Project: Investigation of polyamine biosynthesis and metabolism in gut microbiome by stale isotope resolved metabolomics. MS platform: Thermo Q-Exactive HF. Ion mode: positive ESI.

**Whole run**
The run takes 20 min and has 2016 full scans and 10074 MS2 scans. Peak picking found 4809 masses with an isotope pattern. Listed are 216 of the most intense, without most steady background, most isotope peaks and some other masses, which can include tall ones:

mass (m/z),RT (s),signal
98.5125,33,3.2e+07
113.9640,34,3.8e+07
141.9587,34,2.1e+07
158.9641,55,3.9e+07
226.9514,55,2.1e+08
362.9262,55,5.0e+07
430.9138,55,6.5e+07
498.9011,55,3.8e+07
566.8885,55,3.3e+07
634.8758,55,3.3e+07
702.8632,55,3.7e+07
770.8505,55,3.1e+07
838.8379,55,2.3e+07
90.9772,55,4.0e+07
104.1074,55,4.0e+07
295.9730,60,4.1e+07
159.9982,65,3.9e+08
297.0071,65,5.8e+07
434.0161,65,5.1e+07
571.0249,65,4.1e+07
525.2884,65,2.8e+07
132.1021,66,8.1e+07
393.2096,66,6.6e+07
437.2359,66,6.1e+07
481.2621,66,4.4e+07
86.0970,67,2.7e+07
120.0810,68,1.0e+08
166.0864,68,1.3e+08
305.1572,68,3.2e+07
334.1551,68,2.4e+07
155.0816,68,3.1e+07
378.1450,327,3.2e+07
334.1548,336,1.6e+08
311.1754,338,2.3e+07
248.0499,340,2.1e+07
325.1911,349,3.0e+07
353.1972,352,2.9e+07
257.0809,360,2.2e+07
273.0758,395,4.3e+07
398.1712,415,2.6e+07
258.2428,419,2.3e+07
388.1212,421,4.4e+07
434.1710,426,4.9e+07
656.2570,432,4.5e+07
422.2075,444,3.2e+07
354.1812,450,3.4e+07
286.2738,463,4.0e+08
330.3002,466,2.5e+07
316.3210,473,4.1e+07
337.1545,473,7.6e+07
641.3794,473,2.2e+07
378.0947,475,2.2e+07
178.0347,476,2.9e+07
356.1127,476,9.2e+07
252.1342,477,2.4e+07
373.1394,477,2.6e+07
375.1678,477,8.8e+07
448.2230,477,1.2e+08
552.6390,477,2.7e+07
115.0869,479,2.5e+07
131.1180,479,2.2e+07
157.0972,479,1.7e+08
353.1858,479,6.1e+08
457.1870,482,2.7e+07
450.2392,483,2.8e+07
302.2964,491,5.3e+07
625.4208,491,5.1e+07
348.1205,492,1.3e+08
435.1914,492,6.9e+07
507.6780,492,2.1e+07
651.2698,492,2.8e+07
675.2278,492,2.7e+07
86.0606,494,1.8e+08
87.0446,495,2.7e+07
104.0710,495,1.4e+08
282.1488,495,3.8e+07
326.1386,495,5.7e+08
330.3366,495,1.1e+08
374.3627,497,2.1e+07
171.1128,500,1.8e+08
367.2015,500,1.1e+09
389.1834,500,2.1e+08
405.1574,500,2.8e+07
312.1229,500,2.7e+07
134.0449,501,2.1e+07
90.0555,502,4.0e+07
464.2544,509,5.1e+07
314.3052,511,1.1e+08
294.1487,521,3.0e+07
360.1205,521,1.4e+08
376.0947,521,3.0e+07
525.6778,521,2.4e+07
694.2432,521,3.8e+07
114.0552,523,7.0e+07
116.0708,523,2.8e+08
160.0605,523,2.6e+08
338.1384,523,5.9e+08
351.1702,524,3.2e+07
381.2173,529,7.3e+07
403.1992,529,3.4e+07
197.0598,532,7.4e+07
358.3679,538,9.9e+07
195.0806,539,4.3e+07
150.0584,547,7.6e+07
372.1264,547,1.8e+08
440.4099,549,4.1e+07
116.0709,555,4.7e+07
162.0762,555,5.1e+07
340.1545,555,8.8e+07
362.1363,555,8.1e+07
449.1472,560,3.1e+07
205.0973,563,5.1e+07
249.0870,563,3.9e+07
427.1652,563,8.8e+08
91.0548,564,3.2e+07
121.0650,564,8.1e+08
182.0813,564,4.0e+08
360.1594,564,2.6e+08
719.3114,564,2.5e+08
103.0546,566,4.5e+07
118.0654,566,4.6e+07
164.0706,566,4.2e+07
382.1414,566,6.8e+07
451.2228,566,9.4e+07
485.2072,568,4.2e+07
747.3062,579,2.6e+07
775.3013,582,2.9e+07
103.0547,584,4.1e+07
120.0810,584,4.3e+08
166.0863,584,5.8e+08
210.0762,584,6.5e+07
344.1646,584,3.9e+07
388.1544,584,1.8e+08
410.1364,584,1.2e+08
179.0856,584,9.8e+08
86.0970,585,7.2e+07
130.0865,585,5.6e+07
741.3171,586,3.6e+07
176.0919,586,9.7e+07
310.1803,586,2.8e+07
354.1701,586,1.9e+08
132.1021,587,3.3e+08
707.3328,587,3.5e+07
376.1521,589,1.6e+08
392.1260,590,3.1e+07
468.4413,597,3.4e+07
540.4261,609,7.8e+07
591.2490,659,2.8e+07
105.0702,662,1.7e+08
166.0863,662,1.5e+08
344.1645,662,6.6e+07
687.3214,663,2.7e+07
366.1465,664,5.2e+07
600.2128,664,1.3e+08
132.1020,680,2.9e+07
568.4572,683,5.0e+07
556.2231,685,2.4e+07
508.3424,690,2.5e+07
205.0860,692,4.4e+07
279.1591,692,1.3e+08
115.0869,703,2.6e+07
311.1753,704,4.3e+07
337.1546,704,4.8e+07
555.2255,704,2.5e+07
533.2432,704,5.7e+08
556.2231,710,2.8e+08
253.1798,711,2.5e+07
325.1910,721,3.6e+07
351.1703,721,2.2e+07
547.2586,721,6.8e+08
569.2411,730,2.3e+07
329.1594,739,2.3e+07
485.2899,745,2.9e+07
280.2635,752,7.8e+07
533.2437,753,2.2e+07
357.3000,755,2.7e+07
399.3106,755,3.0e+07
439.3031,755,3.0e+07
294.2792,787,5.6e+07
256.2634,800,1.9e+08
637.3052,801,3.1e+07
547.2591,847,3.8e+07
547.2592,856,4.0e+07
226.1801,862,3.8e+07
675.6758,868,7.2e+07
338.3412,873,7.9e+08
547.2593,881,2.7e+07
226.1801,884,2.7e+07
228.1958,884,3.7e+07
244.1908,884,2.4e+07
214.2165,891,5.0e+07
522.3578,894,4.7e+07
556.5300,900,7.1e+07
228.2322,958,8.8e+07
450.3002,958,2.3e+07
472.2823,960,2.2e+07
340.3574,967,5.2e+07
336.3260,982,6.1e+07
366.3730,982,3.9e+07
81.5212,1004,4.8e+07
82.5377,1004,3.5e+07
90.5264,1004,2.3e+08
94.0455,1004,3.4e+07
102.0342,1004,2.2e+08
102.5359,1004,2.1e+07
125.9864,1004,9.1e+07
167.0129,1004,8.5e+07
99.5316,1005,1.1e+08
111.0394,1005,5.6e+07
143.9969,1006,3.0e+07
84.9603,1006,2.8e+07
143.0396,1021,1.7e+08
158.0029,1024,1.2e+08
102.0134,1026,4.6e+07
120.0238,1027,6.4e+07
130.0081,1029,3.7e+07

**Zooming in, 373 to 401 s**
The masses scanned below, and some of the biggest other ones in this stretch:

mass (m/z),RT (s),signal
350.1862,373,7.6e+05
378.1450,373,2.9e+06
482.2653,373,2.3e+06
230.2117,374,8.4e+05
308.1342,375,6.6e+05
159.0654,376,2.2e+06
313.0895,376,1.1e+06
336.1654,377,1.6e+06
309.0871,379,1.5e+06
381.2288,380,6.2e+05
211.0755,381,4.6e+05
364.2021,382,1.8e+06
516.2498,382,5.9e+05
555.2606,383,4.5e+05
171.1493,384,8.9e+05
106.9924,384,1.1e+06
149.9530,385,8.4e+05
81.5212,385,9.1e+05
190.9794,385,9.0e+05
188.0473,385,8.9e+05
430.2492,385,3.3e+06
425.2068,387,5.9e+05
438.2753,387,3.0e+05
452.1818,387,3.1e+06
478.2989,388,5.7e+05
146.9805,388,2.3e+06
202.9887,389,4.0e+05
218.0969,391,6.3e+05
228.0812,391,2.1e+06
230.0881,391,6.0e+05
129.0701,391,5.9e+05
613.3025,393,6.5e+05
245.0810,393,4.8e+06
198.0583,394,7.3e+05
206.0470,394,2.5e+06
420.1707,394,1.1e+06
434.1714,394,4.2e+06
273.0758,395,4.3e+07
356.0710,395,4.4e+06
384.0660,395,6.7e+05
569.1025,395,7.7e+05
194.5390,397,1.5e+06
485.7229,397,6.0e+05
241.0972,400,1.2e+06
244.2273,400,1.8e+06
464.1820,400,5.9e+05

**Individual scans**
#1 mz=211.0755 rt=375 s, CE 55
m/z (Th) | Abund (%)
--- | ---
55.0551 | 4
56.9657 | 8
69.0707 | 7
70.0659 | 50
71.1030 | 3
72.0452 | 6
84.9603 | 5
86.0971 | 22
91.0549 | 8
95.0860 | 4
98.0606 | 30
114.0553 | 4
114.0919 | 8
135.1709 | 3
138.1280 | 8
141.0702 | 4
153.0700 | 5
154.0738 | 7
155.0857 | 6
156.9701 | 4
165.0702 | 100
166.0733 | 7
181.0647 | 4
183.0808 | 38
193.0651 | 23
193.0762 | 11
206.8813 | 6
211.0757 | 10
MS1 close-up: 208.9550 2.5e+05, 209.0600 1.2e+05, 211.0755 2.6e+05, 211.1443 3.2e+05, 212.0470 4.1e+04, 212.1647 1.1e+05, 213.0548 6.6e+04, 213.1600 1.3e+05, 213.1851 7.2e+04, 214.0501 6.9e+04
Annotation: Precursor loses CO to 183.0808, CH2O2 to 165.0702. By mass alone: 114.0919 C6H12NO+, 91.0549 C7H7+, 86.0971 C5H12N+, 72.0452 C3H6NO+, 70.0659 C4H8N+. Possible markers: 86.0971 (leucine or isoleucine immonium), 70.0659 (proline immonium). No confident formula. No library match. The spectrum may be mixed.

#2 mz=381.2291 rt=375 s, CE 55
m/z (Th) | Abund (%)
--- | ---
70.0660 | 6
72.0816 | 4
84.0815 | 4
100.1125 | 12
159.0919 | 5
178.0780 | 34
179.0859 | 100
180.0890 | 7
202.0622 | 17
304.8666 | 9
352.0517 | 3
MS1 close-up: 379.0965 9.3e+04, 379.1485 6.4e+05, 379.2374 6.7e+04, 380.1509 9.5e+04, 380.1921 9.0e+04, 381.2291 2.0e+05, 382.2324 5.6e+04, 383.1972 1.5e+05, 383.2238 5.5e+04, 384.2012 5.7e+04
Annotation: By mass alone: 100.1125 C6H14N+, 70.0660 C4H8N+. No confident formula. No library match.

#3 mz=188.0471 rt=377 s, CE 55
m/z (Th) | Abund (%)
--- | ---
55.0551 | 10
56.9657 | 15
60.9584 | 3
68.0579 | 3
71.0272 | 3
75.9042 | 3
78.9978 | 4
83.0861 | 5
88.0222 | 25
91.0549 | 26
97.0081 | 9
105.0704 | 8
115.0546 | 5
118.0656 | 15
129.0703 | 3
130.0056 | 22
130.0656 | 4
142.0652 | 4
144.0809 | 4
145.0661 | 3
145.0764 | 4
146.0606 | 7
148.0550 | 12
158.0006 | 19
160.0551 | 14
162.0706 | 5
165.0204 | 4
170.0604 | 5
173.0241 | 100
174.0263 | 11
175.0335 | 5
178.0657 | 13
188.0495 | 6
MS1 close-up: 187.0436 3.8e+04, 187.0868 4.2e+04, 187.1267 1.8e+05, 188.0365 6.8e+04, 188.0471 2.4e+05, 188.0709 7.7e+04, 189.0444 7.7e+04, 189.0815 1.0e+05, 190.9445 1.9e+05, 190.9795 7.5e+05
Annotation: By mass alone: 105.0704 C8H9+, 91.0549 C7H7+, 83.0861 C6H11+. Possible markers: 91.0549 (benzyl or tropylium). No confident formula. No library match.

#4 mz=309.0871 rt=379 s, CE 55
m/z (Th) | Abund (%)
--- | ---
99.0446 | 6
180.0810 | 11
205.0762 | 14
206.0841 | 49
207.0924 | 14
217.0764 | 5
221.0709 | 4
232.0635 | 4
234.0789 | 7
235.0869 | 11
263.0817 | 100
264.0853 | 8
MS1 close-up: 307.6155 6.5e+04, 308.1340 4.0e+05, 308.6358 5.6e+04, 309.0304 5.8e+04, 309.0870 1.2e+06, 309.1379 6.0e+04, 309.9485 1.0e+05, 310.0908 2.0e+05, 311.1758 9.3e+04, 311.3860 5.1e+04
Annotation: Ion formula C17H13N2O4+; adduct and structure open.

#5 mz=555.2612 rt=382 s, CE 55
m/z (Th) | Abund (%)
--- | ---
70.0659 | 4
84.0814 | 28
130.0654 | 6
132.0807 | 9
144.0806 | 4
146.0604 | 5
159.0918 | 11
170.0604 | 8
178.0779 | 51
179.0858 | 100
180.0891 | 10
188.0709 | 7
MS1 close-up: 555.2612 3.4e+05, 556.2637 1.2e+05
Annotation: Ion formula probably C32H35N4O5+. Confidence 0.69. Likely class: Fluorenes.
Assigned peaks: 70.0659 C4H8N+ | 84.0814 C5H10N+ | 130.0654 C9H8N+ | 132.0807 C9H10N+ | 146.0604 C9H8NO+ | 159.0918 C10H11N2+ | 170.0604 C11H8NO+ | 178.0779 C14H10+• | 179.0858 C14H11+ | 188.0709 C11H10NO2+

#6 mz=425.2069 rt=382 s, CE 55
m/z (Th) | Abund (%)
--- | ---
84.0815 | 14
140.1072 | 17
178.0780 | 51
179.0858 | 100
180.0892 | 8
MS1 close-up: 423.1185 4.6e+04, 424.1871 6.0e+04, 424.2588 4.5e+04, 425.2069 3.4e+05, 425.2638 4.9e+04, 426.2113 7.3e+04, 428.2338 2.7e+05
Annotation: [M+H]+ of C24H28N2O5; a weak lead is CC(=O)N(C)CCCCC(NC(=O)OCC1c2ccccc2-c2ccccc21)C(=O)O or something close to it. Confidence 0.51.
Assigned peaks: 84.0815 C5H10N+ | 140.1072 C8H14NO+ | 178.0780 C14H10+• | 179.0858 C14H11+

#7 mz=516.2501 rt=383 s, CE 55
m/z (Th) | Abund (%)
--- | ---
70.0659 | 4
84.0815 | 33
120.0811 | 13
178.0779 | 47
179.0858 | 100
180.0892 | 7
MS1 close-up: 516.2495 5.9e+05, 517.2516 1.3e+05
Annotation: [M+H]+ of C30H33N3O5; a weak lead is CNCCCC(NC(=O)C(Cc1ccccc1)NC(=O)OCC1c2ccccc2-c2ccccc21)C(=O)O or something close to it. Confidence 0.52.
Assigned peaks: 70.0659 C4H8N+ | 84.0815 C5H10N+ | 120.0811 C8H10N+ | 178.0779 C14H10+• | 179.0858 C14H11+

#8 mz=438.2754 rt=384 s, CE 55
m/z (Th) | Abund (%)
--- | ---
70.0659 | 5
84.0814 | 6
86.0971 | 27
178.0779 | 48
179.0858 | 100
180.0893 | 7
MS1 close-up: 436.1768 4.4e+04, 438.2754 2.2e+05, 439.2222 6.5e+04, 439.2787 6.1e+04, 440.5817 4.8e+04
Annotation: Ion formula probably C26H36N3O3+. Confidence 0.65. Likely class: Fluorenes.
Assigned peaks: 70.0659 C4H8N+ | 84.0814 C5H10N+ | 86.0971 C5H12N+ | 178.0779 C14H10+• | 179.0858 C14H11+

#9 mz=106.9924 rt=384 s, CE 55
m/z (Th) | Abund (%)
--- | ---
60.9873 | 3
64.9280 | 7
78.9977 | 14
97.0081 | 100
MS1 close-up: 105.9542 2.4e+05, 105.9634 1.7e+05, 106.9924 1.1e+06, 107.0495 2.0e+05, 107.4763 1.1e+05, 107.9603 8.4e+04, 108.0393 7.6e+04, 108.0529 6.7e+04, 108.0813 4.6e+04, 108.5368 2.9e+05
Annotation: Likely aluminium adduct ion: AlCH4O4+. Confidence 0.80.

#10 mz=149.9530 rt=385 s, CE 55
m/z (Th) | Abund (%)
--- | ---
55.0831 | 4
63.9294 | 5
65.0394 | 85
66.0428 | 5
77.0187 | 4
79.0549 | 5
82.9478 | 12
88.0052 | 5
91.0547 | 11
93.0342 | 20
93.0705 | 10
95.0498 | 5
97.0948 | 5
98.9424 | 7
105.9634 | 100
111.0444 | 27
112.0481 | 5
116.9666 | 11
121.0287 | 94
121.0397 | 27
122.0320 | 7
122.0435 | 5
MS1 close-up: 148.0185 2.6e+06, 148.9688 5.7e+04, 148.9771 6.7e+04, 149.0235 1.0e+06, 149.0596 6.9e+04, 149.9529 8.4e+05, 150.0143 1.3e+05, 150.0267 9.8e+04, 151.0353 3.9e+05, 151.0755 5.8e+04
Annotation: Precursor loses CO2 to 105.9634. No confident formula. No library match.

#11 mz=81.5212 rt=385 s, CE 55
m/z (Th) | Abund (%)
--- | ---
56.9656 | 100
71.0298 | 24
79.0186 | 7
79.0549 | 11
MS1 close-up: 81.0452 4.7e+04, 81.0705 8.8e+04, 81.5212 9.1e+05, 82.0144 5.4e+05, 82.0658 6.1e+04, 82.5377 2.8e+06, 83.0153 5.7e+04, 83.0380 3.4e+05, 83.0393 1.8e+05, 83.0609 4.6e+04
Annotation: No confident formula. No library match.

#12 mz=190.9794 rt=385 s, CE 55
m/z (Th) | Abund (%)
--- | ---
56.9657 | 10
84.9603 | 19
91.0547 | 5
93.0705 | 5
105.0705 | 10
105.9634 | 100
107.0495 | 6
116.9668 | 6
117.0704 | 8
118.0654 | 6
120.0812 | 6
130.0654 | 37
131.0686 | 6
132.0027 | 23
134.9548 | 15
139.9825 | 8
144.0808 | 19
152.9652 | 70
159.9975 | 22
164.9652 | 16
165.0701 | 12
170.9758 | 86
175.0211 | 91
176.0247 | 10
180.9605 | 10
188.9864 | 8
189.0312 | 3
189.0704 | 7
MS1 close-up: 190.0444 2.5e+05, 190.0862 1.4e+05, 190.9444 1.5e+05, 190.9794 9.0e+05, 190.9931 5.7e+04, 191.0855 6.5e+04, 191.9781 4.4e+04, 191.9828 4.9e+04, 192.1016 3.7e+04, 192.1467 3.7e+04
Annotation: Likely inorganic or metal-containing ion. Confidence 0.80.

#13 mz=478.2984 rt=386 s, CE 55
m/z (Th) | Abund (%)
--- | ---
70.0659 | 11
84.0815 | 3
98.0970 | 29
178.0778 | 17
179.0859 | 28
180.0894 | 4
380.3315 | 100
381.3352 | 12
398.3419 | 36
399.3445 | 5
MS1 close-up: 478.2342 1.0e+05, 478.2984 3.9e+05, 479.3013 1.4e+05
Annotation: Ion formula probably C27H44NO4S+.

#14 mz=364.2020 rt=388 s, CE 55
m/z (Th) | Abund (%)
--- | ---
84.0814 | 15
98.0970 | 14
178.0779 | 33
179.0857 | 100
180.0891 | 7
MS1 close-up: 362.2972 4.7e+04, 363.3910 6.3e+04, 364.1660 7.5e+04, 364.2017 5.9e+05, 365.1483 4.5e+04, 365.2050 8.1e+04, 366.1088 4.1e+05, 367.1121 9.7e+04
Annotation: Ion formula probably C22H26N3O2+. Confidence 0.57.
Assigned peaks: 84.0814 C5H10N+ | 98.0970 C6H12N+ | 178.0779 C14H10+• | 179.0857 C14H11+

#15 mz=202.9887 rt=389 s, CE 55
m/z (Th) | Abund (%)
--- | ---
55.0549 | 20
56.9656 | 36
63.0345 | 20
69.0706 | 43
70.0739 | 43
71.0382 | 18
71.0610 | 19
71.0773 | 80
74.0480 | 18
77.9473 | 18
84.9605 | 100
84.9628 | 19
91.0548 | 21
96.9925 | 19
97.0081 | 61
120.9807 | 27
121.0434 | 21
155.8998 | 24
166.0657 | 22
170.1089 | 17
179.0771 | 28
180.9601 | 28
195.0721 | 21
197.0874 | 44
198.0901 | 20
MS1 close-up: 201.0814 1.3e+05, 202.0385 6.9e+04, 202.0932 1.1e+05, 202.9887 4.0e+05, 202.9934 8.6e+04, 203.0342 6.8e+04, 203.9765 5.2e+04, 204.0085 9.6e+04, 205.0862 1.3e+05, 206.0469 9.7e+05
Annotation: No confident formula. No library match.

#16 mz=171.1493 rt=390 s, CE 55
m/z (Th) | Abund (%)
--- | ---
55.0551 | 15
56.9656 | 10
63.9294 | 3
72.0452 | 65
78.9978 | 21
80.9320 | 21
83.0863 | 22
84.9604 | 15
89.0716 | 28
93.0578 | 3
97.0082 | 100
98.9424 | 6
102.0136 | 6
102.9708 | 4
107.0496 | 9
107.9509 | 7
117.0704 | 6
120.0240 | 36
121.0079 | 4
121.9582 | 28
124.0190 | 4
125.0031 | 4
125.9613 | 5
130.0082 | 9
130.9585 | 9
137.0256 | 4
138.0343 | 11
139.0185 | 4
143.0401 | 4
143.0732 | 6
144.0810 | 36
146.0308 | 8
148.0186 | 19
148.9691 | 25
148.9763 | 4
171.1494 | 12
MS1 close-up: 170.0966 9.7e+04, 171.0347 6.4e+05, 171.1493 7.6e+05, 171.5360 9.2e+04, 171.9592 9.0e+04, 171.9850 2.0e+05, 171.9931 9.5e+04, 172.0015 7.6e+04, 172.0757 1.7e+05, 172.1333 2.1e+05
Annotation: Ion formula probably C9H19N2O+. Some main peaks are unassigned, so the spectrum may be mixed. The spectrum may be mixed.

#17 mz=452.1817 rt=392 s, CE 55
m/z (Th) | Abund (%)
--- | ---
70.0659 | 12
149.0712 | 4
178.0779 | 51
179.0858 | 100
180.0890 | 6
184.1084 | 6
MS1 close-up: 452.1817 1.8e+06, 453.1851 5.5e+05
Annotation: Ion formula probably C24H26N3O6+. Confidence 0.66.
Assigned peaks: 70.0659 C4H8N+ | 178.0779 C14H10+• | 179.0858 C14H11+ | 184.1084 C8H14N3O2+

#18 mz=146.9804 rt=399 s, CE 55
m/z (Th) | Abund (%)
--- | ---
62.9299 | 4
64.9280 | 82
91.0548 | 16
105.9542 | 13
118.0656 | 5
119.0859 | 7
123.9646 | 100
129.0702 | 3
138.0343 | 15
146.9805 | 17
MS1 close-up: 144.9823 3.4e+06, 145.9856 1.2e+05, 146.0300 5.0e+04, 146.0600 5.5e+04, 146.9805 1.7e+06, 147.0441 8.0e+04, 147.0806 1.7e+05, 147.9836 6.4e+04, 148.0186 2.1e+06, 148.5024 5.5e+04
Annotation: Likely inorganic or metal-containing ion. Confidence 0.80.

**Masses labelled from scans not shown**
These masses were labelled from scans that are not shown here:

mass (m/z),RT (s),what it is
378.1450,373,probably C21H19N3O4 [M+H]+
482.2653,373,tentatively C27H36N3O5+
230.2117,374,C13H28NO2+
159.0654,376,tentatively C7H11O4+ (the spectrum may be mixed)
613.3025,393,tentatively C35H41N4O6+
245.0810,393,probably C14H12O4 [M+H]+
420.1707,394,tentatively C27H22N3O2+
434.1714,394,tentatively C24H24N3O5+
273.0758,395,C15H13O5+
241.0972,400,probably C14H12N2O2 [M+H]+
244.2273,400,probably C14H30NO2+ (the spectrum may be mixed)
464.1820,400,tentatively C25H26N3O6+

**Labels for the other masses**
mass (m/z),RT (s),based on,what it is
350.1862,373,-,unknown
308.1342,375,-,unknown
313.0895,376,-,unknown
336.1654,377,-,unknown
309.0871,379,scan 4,probably C17H13N2O4+
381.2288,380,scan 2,unknown
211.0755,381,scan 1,unknown
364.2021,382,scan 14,tentatively C22H26N3O2+
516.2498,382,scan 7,"tentatively CNCCCC(NC(=O)C(Cc1ccccc1)NC(=O)OCC1c2ccccc2-c2ccccc21)C(=O)O or an isomer, C30H33N3O5 [M+H]+"
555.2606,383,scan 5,tentatively C32H35N4O5+
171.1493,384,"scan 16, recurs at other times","tentatively C9H19N2O+ (the spectrum may be mixed) (perhaps background, or a peak's tail)"
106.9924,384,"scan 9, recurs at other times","probably an aluminium adduct ion (perhaps background, or a peak's tail)"
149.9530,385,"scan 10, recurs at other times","unknown (perhaps background, or a peak's tail)"
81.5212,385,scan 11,unknown
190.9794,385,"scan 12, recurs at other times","probably an inorganic or metal-containing ion (perhaps background, or a peak's tail)"
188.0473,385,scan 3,unknown
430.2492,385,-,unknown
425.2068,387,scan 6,"tentatively CC(=O)N(C)CCCCC(NC(=O)OCC1c2ccccc2-c2ccccc21)C(=O)O or an isomer, C24H28N2O5 [M+H]+"
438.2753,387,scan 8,tentatively C26H36N3O3+
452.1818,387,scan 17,tentatively C24H26N3O6+
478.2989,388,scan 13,tentatively C27H44NO4S+
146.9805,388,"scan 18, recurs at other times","probably an inorganic or metal-containing ion (perhaps background, or a peak's tail)"
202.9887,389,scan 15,unknown
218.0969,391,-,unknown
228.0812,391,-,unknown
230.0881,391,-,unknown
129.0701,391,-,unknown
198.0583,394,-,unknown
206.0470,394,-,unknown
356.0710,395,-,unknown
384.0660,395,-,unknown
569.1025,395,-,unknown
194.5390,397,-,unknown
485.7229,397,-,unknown